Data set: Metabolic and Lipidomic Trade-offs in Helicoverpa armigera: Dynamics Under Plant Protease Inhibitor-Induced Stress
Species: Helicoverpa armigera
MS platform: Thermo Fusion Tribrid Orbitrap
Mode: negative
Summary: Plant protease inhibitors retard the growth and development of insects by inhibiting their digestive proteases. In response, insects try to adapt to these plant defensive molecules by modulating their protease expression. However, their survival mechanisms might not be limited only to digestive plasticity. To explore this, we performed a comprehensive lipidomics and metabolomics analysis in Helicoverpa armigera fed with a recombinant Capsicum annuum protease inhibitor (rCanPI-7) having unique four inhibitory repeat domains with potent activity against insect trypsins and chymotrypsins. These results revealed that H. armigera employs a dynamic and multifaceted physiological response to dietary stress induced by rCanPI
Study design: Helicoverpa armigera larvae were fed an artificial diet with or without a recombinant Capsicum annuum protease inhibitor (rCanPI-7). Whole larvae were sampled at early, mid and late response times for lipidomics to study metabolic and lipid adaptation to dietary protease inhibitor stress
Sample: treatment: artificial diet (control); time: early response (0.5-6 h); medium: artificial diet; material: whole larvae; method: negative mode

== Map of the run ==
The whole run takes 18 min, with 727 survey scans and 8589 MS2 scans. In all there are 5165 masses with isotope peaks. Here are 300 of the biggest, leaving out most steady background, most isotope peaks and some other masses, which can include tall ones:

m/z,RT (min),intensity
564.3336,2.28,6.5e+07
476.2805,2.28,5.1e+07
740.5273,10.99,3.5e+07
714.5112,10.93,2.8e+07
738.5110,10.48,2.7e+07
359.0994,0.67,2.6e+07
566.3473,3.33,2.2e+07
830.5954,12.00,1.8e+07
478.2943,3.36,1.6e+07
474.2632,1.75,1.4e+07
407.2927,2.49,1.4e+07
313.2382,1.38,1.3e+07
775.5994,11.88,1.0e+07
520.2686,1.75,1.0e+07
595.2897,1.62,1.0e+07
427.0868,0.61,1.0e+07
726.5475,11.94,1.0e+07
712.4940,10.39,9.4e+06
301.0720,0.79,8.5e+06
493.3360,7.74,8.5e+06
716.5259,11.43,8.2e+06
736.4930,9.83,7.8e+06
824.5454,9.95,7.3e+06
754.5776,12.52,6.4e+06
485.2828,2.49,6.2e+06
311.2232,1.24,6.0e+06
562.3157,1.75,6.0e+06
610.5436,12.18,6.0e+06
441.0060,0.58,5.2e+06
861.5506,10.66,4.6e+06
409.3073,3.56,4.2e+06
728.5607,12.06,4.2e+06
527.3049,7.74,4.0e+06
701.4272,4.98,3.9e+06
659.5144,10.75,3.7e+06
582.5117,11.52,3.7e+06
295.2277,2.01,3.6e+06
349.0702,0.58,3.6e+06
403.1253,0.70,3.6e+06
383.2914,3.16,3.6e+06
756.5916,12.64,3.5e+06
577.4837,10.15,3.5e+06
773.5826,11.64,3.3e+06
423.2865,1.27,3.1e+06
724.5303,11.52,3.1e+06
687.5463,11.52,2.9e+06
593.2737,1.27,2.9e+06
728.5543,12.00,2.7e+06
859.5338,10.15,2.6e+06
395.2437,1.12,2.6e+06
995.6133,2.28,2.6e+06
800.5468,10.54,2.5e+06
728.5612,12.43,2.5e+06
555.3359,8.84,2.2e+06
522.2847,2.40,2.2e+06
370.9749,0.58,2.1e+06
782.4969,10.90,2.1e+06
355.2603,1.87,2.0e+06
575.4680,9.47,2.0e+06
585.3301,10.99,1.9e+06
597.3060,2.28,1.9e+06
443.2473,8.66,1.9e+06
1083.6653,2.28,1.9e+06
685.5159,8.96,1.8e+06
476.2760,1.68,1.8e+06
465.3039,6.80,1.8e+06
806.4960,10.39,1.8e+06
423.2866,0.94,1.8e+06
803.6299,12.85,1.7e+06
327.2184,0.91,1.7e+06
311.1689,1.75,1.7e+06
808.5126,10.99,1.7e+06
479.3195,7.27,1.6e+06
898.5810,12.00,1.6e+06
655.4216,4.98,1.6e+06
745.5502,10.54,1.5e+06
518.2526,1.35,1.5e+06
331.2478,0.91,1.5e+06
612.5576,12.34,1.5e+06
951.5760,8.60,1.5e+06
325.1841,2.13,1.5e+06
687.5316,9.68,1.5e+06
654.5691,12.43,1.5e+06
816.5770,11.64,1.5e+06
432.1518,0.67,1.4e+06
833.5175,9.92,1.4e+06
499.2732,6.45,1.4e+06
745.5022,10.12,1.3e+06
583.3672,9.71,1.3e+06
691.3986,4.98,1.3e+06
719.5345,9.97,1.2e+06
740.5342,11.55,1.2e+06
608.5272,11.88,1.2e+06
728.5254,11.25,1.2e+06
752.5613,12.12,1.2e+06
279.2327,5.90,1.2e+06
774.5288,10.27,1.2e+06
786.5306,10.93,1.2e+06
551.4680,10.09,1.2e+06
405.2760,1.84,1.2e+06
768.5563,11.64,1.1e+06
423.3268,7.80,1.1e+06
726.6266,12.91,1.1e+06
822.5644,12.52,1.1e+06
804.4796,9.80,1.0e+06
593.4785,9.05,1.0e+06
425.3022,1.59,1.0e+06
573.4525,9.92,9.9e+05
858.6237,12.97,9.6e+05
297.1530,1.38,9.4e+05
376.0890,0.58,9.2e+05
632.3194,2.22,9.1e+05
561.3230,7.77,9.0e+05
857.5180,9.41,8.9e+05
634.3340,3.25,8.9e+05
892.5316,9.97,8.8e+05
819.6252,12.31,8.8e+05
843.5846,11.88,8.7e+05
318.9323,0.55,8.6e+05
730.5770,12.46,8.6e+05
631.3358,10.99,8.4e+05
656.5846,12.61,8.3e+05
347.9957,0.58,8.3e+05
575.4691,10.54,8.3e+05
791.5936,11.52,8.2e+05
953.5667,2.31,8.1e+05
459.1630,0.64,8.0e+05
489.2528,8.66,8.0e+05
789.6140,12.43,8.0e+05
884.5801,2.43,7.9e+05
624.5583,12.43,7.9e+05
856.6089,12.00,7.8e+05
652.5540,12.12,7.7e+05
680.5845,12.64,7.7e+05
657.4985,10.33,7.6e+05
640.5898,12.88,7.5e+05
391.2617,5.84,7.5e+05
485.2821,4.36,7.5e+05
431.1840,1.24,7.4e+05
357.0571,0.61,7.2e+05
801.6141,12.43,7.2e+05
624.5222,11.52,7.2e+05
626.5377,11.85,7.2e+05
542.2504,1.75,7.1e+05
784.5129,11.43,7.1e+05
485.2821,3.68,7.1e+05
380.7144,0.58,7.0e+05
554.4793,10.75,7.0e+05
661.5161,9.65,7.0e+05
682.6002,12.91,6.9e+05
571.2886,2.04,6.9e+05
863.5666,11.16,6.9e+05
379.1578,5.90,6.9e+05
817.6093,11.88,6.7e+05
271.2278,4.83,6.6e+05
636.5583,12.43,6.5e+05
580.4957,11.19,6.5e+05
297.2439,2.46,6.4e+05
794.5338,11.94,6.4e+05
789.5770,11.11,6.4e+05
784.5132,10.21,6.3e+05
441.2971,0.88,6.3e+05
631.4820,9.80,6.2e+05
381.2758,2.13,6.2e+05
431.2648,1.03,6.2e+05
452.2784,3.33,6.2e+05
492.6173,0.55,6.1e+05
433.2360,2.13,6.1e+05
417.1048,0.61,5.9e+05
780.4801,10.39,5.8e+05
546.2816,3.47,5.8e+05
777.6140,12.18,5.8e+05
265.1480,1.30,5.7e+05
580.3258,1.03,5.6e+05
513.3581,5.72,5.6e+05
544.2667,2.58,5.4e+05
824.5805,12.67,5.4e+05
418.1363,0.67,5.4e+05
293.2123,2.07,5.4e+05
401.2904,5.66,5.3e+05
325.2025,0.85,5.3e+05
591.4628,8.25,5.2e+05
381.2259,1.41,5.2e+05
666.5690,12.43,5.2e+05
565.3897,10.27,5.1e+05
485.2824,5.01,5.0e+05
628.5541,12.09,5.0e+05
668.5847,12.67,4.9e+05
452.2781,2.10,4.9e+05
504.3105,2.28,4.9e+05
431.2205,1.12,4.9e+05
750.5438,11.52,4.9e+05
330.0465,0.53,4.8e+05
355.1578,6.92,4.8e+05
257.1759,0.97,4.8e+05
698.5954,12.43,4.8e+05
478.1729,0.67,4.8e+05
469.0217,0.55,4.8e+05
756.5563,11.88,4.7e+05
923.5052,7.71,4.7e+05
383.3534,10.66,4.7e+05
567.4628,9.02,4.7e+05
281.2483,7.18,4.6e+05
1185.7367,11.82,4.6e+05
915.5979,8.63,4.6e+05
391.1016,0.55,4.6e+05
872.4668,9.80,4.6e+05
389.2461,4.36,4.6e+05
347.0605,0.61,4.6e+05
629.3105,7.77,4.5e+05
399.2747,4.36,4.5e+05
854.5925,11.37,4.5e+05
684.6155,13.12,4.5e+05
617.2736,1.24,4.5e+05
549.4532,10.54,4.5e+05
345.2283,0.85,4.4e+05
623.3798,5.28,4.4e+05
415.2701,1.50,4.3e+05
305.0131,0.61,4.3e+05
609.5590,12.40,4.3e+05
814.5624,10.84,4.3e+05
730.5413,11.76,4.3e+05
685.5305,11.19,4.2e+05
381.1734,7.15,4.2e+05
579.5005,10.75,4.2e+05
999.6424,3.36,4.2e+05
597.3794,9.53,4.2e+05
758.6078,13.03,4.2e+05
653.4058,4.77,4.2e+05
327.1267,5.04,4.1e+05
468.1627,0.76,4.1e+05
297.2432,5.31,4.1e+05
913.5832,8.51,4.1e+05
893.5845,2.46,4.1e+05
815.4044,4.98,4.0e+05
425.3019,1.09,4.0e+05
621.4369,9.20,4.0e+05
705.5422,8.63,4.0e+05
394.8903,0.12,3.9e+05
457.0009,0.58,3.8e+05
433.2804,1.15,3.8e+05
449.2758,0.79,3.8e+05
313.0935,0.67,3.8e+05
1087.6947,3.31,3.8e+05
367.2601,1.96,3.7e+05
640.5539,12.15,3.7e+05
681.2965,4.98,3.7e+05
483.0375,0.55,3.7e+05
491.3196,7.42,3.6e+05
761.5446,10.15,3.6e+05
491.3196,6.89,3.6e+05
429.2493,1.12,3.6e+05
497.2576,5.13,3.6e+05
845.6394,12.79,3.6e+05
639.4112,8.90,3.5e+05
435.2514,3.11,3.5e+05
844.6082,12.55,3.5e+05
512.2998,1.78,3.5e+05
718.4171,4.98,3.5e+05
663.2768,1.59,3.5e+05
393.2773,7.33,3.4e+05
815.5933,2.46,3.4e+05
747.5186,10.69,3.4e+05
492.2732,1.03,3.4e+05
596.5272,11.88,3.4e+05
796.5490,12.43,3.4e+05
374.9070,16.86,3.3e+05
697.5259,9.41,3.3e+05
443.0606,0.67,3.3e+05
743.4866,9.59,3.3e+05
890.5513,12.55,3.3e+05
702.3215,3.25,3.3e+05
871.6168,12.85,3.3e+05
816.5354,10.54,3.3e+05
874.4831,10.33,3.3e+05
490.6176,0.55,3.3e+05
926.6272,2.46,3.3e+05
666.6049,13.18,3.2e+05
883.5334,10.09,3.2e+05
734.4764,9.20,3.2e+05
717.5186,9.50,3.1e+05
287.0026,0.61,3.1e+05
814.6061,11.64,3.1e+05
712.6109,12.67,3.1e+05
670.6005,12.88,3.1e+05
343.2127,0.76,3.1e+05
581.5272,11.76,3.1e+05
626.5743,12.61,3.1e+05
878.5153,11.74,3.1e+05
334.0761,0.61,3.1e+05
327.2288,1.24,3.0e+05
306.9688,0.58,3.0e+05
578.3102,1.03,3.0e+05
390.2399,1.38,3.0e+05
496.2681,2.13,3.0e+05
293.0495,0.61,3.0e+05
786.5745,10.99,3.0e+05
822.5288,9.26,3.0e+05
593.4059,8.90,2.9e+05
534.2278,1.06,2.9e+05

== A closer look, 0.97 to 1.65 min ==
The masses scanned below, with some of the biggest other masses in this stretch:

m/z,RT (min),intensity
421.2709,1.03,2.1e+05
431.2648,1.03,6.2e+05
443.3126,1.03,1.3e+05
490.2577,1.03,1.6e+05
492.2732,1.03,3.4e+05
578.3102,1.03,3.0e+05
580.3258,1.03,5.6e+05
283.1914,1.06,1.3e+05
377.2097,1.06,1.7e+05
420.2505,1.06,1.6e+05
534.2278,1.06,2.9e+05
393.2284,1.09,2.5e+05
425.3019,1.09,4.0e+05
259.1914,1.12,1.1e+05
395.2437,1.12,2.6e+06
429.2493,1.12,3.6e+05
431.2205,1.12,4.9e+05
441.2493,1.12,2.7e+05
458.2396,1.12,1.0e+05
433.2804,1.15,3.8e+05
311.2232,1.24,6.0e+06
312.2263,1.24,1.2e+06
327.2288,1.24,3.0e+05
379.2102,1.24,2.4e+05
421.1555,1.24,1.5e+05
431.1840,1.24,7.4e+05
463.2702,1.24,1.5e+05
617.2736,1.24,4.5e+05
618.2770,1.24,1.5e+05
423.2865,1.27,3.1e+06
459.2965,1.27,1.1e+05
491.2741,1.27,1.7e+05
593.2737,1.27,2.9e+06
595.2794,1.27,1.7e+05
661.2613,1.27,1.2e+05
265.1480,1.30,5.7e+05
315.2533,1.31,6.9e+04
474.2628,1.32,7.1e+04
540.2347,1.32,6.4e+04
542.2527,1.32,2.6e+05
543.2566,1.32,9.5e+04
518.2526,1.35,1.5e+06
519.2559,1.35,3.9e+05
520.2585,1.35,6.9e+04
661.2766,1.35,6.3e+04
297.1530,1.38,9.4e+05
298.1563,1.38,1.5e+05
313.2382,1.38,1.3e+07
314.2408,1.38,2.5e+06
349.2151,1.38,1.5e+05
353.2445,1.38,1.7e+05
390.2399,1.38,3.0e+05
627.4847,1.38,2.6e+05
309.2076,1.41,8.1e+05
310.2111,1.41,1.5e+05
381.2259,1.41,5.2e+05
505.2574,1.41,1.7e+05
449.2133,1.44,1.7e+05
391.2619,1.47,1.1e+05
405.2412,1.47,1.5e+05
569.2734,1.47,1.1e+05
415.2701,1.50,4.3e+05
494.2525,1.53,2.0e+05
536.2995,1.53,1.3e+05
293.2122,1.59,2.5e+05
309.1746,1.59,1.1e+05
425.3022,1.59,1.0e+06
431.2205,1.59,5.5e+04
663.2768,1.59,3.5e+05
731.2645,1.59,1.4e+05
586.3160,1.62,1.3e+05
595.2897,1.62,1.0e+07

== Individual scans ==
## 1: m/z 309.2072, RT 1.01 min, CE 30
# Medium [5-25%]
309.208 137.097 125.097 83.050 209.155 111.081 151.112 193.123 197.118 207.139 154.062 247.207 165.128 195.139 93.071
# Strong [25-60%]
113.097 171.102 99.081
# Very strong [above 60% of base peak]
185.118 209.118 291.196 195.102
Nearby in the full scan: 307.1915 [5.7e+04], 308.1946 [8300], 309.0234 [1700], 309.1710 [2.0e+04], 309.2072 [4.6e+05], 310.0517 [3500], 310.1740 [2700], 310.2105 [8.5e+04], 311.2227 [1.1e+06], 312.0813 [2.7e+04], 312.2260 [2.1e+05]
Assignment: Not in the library, but it fragments like PGB1 (CCCCCC(O)C=CC1=C(CCCCCCC(=O)O)C(=O)CC1) offset by -26.0157 = -C2H2. Ion C18H29O4-, neutral C18H30O4. The scaffold is a hypothesis.
Fragment ions: m/z 83.050 C5H7O-; m/z 111.081 C7H11O-; m/z 113.097 C7H13O-; m/z 137.097 C9H13O-; m/z 151.112 C10H15O-; m/z 165.128 C11H17O-; m/z 171.102 C9H15O3-; m/z 185.118 C10H17O3-; m/z 193.123 C12H17O2-; m/z 195.102 C11H15O3-; m/z 197.118 C11H17O3-; m/z 209.118 C12H17O3-; m/z 247.207 C17H27O- loss of CH2O3; m/z 291.196 C18H27O3- loss of H2O; m/z 309.208 C18H29O4- precursor

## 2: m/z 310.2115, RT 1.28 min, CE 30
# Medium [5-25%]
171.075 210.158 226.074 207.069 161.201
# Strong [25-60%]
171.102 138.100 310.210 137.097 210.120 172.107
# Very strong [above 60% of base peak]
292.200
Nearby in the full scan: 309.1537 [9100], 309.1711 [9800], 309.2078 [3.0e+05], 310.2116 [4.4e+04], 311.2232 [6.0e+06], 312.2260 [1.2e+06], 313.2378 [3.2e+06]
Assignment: Best ion formula, uncertain: C18H29O4-. The selected precursor is its M+1 isotope peak.

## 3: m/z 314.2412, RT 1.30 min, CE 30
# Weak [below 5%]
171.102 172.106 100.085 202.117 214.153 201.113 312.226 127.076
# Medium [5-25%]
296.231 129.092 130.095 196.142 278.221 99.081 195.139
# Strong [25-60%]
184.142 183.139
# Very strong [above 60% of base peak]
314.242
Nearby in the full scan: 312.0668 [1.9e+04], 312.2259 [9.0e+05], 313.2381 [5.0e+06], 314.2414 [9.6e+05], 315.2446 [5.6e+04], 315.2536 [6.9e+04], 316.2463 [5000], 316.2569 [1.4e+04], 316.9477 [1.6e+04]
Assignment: Best ion formula, uncertain: C18H33O4-. The selected precursor is its M+1 isotope peak.

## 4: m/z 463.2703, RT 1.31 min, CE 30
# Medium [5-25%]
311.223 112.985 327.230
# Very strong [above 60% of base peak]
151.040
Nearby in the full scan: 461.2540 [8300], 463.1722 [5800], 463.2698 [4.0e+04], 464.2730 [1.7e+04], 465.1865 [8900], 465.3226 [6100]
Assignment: C26H39O7-; most likely C26H40O7 as [M-H]-. No structure assigned. Confidence 0.85.
Fragment ions: m/z 151.040 C8H7O3-; m/z 311.223 C18H31O4-

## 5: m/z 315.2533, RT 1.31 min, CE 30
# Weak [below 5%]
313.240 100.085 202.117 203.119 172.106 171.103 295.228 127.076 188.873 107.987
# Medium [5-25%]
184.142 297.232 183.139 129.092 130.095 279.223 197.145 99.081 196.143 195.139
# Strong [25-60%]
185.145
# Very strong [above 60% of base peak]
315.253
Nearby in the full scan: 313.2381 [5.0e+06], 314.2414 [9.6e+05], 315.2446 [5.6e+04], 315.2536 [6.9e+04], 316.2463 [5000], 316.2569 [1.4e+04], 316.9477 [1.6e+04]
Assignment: Composition C18H35O4-; not identified further.

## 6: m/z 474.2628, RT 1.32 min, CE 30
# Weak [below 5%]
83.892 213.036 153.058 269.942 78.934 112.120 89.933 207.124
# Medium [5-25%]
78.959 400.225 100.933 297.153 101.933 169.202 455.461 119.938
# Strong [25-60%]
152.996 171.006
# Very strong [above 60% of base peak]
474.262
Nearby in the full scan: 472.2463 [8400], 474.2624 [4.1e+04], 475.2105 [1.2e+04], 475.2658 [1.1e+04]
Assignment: Best ion formula, uncertain: C23H41NO7P-. Confidence 0.86. Likely class: Glycerophospholipids.
Fragment ions: m/z 78.959 O3P-; m/z 152.996 C3H6O5P-; m/z 153.058 C11H7N-•; m/z 171.006 C3H8O6P-; m/z 400.225 C20H35NO5P- loss of C3H6O2; m/z 474.262 C23H41NO7P- precursor

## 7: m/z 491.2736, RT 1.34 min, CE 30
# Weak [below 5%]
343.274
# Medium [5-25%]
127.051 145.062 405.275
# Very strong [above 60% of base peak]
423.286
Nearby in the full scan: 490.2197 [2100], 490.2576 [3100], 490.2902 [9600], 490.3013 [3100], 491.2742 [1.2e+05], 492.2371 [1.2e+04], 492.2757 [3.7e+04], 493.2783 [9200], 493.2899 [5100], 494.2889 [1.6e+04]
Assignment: C24H40N2NaO7-; most likely C23H40N2O5 as [M-H+HCOONa]-. No structure assigned. Confidence 0.80. Likely class: Carboxylic acids and derivatives. This ion alone may not settle the call.
Fragment ions: m/z 127.051 C5H7N2O2-; m/z 145.062 C5H9N2O3-; m/z 423.286 C23H39N2O5- loss of CHNaO2

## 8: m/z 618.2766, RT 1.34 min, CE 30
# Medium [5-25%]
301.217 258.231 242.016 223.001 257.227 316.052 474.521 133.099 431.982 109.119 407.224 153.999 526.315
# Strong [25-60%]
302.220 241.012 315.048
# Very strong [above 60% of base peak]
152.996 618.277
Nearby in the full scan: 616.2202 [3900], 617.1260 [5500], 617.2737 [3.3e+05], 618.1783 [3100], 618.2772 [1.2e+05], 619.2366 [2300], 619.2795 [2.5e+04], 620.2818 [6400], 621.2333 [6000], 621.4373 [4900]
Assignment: Composition C29H46O12P-; not identified further. Confidence 0.98. Likely class: Glycerophospholipids. The selected precursor is its M+1 isotope peak.

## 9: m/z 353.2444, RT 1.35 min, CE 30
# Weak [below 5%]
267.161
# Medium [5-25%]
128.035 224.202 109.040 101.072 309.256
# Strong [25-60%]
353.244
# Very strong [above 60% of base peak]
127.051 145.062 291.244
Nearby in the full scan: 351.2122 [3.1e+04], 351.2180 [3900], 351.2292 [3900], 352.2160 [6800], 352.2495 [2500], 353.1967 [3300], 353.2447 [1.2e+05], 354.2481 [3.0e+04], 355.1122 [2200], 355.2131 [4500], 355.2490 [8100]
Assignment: Composition C19H33N2O4-; not identified further. Confidence 1.00. Likely class: Carboxylic acids and derivatives. May be an in-source fragment.
Fragment ions: m/z 101.072 C4H9N2O-; m/z 109.040 C5H5N2O-; m/z 127.051 C5H7N2O2-; m/z 128.035 C5H6NO3-; m/z 145.062 C5H9N2O3-; m/z 224.202 C14H26NO-; m/z 267.161 C15H23O4- loss of C4H10N2; m/z 291.244 C18H31N2O- loss of CH2O3; m/z 309.256 C18H33N2O2- loss of CO2; m/z 353.244 C19H33N2O4- precursor

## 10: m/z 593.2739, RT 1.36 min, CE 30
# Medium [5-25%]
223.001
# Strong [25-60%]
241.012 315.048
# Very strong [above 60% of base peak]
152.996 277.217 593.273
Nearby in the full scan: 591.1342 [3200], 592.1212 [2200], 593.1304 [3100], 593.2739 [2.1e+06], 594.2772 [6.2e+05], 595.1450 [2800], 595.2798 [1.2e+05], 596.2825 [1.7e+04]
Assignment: LPI 18:3, C27H47O12P, [M-H]-; lysophosphatidylinositol by its class-specific fragments.
Fragment ions: m/z 152.996 C3H6O5P-; m/z 223.001 C6H8O7P-; m/z 241.012 C6H10O8P-; m/z 277.217 C18H29O2-; m/z 315.048 C9H16O10P-; m/z 593.273 C27H46O12P- precursor

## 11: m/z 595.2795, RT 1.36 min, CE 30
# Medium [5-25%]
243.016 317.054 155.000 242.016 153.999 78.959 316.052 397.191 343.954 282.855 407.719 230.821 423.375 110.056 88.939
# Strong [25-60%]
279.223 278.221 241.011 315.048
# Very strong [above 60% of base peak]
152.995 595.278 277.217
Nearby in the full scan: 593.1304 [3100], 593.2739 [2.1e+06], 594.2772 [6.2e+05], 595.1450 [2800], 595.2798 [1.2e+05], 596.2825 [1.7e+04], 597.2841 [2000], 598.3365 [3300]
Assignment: Best ion formula, uncertain: C27H46O12P-. The selected precursor is its M+2 isotope peak. Confidence 0.84.

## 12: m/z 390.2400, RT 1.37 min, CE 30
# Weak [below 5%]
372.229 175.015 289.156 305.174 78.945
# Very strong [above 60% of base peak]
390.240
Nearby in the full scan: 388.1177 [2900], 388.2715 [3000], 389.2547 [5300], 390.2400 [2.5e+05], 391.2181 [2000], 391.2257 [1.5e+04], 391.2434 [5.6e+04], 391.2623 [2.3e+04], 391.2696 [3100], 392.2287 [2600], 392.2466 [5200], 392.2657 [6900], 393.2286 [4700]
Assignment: Composition C21H32N3O4-; not identified further. Confidence 0.91.
Fragment ions: m/z 289.156 C16H21N2O3-; m/z 305.174 C16H23N3O3-•; m/z 372.229 C21H30N3O3- loss of H2O; m/z 390.240 C21H32N3O4- precursor

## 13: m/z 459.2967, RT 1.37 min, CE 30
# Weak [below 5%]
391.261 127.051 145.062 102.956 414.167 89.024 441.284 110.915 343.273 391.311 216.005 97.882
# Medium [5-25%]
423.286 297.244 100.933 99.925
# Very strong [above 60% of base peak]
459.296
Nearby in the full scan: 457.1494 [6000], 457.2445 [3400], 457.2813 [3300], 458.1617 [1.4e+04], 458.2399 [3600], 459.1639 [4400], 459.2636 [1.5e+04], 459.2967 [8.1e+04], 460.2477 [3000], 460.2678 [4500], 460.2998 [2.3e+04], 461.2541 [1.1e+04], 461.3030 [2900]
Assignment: C24H43O8-; most likely C24H44O8 as [M-H]-. No structure assigned.

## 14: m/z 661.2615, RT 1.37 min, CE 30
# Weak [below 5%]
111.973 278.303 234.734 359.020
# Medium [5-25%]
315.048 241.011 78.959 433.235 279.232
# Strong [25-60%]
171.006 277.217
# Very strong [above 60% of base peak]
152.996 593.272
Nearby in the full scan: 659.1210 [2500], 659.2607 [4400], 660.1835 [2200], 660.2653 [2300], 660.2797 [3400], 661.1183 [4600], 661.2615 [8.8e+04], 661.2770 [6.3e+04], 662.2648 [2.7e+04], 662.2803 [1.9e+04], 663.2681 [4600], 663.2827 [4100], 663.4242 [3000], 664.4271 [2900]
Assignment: Comes out with scan 10, and the two masses fit one molecule, C27H47O12P, as [M-H]- there and [M-H+HCOONa]- here. Probably LPI 18:3, C27H47O12P, as [M-H+HCOONa]-. This ion alone may not settle the call. Confidence 0.87.
Fragment ions: m/z 78.959 O3P-; m/z 277.217 C18H29O2-; m/z 279.232 C18H31O2-

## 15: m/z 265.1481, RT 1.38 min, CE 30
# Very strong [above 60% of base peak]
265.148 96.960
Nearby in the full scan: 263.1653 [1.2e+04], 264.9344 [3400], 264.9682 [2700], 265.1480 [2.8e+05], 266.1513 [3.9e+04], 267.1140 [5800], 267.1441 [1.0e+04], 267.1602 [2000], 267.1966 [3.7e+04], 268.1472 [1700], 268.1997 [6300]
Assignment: C12H25O4S-; most likely C12H26O4S as [M-H]-. No structure assigned. Confidence 0.86. Likely class: Organic sulfuric acids and derivatives.
Fragment ions: m/z 96.960 HO4S-; m/z 265.148 C12H25O4S- precursor

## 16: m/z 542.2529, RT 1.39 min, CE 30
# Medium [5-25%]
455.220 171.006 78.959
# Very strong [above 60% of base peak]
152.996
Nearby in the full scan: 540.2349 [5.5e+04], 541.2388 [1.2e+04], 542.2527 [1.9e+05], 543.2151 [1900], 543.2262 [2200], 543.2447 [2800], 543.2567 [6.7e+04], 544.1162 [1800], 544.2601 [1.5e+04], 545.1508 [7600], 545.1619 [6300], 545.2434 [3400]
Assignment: A weak lead: LPS 20:5, C26H42NO9P, [M-H]-. Confidence 0.51.
Fragment ions: m/z 78.959 O3P-; m/z 152.996 C3H6O5P-; m/z 171.006 C3H8O6P-; m/z 455.220 C23H36O7P- loss of C3H5NO2

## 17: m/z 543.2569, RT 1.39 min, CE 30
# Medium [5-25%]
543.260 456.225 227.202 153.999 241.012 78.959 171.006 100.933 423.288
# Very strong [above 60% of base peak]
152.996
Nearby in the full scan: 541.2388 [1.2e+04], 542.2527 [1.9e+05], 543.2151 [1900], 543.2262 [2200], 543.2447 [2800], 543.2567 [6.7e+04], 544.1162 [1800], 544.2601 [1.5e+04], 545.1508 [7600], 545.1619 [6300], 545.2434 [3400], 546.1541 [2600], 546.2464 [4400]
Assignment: Probably LPS 20:5, C26H42NO9P, as [M-H]-. The selected precursor is its M+1 isotope peak. Confidence 0.78.

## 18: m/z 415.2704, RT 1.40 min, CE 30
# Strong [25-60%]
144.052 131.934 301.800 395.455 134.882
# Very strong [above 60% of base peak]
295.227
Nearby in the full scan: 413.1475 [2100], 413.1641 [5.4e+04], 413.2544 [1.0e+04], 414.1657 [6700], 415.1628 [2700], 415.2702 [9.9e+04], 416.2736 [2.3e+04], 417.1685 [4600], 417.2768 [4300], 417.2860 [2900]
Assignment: Best ion formula, uncertain: C22H39O7-. Much of the strong signal is not assigned to this ion.

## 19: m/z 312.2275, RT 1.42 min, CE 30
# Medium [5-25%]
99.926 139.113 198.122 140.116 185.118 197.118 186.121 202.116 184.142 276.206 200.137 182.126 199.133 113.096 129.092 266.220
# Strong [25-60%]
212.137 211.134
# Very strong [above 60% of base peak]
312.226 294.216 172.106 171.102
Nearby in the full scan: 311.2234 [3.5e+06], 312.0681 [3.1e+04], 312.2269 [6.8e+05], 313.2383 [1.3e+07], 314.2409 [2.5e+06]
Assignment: Composition C18H31O4-; not identified further. The selected precursor is its M+1 isotope peak.

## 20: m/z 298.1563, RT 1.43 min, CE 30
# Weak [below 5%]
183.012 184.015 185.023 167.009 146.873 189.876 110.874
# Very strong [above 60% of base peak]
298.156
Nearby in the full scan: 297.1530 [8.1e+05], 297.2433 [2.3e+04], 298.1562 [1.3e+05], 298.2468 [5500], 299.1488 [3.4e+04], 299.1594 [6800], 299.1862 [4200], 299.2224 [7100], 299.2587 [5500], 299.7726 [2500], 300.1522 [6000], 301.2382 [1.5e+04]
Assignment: Composition C16H25O3S-; not identified further. The selected precursor is its M+1 isotope peak.

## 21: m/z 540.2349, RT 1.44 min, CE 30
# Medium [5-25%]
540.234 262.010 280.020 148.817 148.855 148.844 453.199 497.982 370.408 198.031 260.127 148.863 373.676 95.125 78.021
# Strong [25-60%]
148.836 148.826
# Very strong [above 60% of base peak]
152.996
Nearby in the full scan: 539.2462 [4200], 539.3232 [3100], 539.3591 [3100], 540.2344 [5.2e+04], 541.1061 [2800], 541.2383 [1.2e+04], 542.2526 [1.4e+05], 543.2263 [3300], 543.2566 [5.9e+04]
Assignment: Composition C24H40NNaO9P-; not identified further. This ion alone may not settle the call.

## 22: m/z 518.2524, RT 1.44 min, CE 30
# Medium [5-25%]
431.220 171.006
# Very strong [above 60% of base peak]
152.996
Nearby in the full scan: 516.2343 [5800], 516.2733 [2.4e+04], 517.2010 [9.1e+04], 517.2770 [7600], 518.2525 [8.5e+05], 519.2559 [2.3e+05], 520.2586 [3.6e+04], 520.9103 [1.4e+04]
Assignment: Lipid LPS 18:3 (C24H42NO9P, [M-H]-); chains and positions are not fixed. Confidence 0.96.
Fragment ions: m/z 152.996 C3H6O5P-; m/z 171.006 C3H8O6P-; m/z 431.220 C21H36O7P- loss of C3H5NO2

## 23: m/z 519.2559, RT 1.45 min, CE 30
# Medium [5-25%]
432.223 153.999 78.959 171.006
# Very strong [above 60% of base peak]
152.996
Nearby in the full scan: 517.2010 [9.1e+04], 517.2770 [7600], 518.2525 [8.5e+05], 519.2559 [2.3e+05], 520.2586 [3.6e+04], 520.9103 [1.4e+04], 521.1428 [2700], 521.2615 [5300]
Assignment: Probably LPS 18:3, C24H42NO9P, as [M-H]-. The selected precursor is its M+1 isotope peak. Confidence 0.89.

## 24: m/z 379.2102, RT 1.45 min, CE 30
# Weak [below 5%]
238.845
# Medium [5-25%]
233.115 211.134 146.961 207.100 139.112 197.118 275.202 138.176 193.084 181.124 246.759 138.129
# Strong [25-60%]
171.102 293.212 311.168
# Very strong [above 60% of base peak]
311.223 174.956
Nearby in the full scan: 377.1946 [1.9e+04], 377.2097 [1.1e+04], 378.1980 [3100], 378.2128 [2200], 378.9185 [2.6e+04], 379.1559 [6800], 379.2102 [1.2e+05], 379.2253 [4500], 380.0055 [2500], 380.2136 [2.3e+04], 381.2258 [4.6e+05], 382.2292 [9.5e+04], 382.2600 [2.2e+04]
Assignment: A weak lead: FA 18:2;O2, C18H32O4, [M-H+HCOONa]-. This ion alone may not settle the call. Confidence 0.53.
Fragment ions: m/z 139.112 C9H15O-; m/z 171.102 C9H15O3-; m/z 181.124 C11H17O2-; m/z 193.084 C9H14NaO3-; m/z 197.118 C11H17O3-; m/z 207.100 C10H16NaO3-; m/z 211.134 C12H19O3-; m/z 233.115 C12H18NaO3-; m/z 275.202 C18H27O2-; m/z 293.212 C18H29O3- loss of CH3NaO3; m/z 311.223 C18H31O4- loss of CHNaO2

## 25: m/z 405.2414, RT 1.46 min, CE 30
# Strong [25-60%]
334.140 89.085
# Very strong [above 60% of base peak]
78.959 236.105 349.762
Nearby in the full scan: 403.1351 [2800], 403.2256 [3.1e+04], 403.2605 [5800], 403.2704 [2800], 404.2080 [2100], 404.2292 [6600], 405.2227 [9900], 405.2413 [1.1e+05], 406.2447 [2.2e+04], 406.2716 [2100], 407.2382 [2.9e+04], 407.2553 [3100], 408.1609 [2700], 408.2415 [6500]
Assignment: Best ion formula, uncertain: C20H38O6P-. Much of the strong signal is not assigned to this ion.

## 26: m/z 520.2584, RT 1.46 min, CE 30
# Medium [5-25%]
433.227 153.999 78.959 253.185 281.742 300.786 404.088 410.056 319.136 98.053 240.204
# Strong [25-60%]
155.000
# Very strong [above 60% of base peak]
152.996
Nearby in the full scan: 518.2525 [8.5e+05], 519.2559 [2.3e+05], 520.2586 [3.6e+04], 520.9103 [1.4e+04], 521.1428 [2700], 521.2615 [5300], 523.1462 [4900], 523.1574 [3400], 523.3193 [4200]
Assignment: A weak lead: LPS 18:3, C24H42NO9P, [M-H]-. The selected precursor is its M+2 isotope peak. Confidence 0.58.

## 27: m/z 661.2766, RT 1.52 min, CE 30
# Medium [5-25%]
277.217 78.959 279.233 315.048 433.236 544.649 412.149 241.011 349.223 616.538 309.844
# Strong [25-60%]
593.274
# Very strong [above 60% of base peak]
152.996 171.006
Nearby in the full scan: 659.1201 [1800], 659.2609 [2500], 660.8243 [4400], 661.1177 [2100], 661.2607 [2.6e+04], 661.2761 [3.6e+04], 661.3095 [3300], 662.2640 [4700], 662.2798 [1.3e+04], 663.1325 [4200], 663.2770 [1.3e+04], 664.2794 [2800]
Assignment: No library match. Candidate ion formulas, none certain: C34H46O11P- 0.37. The spectrum may be mixed.

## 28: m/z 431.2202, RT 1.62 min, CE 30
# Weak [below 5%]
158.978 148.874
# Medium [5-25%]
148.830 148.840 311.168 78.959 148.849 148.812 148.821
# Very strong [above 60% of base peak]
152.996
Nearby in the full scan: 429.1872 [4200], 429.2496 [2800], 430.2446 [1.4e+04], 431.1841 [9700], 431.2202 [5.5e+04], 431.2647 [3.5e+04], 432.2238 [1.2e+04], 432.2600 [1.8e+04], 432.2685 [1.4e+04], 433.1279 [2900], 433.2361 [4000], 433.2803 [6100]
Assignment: Probably LPA 18:3, C21H37O7P, as [M-H]-. Confidence 0.77.
Fragment ions: m/z 78.959 O3P-; m/z 152.996 C3H6O5P-

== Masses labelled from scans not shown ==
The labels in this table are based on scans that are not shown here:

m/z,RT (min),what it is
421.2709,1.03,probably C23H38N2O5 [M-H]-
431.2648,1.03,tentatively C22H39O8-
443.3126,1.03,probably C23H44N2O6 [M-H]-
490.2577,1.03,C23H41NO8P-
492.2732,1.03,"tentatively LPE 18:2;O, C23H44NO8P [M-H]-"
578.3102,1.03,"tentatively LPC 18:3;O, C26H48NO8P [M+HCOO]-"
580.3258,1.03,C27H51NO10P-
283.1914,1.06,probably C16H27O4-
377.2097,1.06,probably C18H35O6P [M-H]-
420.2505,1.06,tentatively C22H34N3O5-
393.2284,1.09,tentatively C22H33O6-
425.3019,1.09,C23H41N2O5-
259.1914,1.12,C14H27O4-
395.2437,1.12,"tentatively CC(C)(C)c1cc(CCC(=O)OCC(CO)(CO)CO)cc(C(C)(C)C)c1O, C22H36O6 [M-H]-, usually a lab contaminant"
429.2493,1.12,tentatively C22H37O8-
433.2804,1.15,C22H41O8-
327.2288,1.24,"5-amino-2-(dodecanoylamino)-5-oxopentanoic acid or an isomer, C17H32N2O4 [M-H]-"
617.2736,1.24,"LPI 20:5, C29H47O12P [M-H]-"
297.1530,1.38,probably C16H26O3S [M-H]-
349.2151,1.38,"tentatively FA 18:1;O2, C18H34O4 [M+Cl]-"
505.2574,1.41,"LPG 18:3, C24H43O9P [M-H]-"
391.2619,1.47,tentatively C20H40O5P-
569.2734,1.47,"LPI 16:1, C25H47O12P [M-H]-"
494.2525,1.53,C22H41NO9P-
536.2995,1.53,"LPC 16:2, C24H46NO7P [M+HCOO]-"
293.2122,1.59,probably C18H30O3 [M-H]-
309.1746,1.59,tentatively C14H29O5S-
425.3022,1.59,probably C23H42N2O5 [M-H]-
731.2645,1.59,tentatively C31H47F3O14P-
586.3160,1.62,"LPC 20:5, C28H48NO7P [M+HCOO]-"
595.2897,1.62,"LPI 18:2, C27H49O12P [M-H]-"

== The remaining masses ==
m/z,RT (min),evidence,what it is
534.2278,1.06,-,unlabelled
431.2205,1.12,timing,"probably [M+Cl]- of the molecule that gives 395.2437 (C22H36O6), usually a lab contaminant"
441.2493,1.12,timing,"probably [M+HCOO]- of the molecule that gives 395.2437 (C22H36O6), usually a lab contaminant"
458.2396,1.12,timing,"probably [M+NO3]- of the molecule that gives 395.2437 (C22H36O6), usually a lab contaminant"
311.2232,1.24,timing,probably [M-H]- of the molecule that gives 379.2102 (tentatively FA 18:2;O2)
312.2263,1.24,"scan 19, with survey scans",probably an isotope peak of 311.2232
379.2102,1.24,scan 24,"tentatively FA 18:2;O2, C18H32O4 [M-H+HCOONa]-"
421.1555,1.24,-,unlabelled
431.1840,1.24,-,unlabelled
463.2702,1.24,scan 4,probably C26H40O7 [M-H]-
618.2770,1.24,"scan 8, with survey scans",probably an isotope peak of 617.2736
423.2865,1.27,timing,probably [M-H]- of the molecule that gives 491.2741 (C23H40N2O5)
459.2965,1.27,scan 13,probably C24H44O8 [M-H]-
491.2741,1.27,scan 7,probably C23H40N2O5 [M-H+HCOONa]-
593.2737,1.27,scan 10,"LPI 18:3, C27H47O12P [M-H]-"
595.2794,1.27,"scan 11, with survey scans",probably an isotope peak of 593.2737
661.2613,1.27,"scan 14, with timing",probably [M-H+HCOONa]- of the molecule that gives 593.2737 (LPI 18:3)
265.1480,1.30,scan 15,probably C12H26O4S [M-H]-
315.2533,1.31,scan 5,probably C18H35O4-
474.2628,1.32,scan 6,tentatively C23H41NO7P-
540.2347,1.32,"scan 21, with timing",probably [M+Na-2H]- of the molecule that gives 518.2526 (LPS 18:3)
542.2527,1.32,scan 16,"tentatively LPS 20:5, C26H42NO9P [M-H]-"
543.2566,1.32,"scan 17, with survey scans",probably an isotope peak of 542.2527
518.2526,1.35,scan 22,"LPS 18:3, C24H42NO9P [M-H]-"
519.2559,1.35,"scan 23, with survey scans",probably an isotope peak of 518.2526
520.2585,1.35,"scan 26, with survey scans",probably an isotope peak of 518.2526
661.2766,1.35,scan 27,unlabelled
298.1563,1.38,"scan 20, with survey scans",probably an isotope peak of 297.1530
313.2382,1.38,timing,probably [M-H]- of the molecule that gives 349.2151 (tentatively FA 18:1;O2)
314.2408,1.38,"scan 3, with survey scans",probably an isotope peak of 313.2382
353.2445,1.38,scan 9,C19H33N2O4-
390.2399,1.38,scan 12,C21H32N3O4-
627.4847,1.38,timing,probably [2M-H]- of the molecule that gives 349.2151 (tentatively FA 18:1;O2)
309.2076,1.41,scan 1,C18H29O4-
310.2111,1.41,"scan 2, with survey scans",probably an isotope peak of 309.2076
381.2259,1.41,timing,probably [M-H+HCOONa]- of the molecule that gives 349.2151 (tentatively FA 18:1;O2)
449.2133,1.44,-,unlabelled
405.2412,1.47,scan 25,tentatively C20H38O6P- (the spectrum may be mixed)
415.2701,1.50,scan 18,tentatively C22H39O7- (the spectrum may be mixed)
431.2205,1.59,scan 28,"likely LPA 18:3, C21H37O7P [M-H]-"
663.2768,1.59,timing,probably [M-H+HCOONa]- of the molecule that gives 595.2897 (LPI 18:2)

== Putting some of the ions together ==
- At 1.12 min, 4 masses probably come from one molecule, tentatively CC(C)(C)c1cc(CCC(=O)OCC(CO)(CO)CO)cc(C(C)(C)C)c1O (C22H36O6), usually a lab contaminant: 395.2437 [M-H]-, 441.2493 [M+HCOO]-, 431.2205 [M+Cl]- and 458.2396 [M+NO3]-.
- At 1.24 min, 2 masses probably come from one molecule, tentatively FA 18:2;O2 (C18H32O4): 379.2102 [M-H+HCOONa]- and 311.2232 [M-H]-.
- At 1.27 min, 2 masses probably come from one molecule, LPI 18:3 (C27H47O12P): 593.2737 [M-H]- and 661.2613 [M-H+HCOONa]-.
- At 1.27 min, 2 masses probably come from one molecule, C23H40N2O5: 491.2741 [M-H+HCOONa]- and 423.2865 [M-H]-.
- At 1.35 min, 2 masses probably come from one molecule, LPS 18:3 (C24H42NO9P): 518.2526 [M-H]- and 540.2347 [M+Na-2H]-.
- At 1.38 min, 4 masses probably come from one molecule, tentatively FA 18:1;O2 (C18H34O4): 349.2151 [M+Cl]-, 313.2382 [M-H]-, 381.2259 [M-H+HCOONa]- and 627.4847 [2M-H]-.
- At 1.62 min, 2 masses probably come from one molecule, LPI 18:2 (C27H49O12P): 595.2897 [M-H]- and 663.2768 [M-H+HCOONa]-.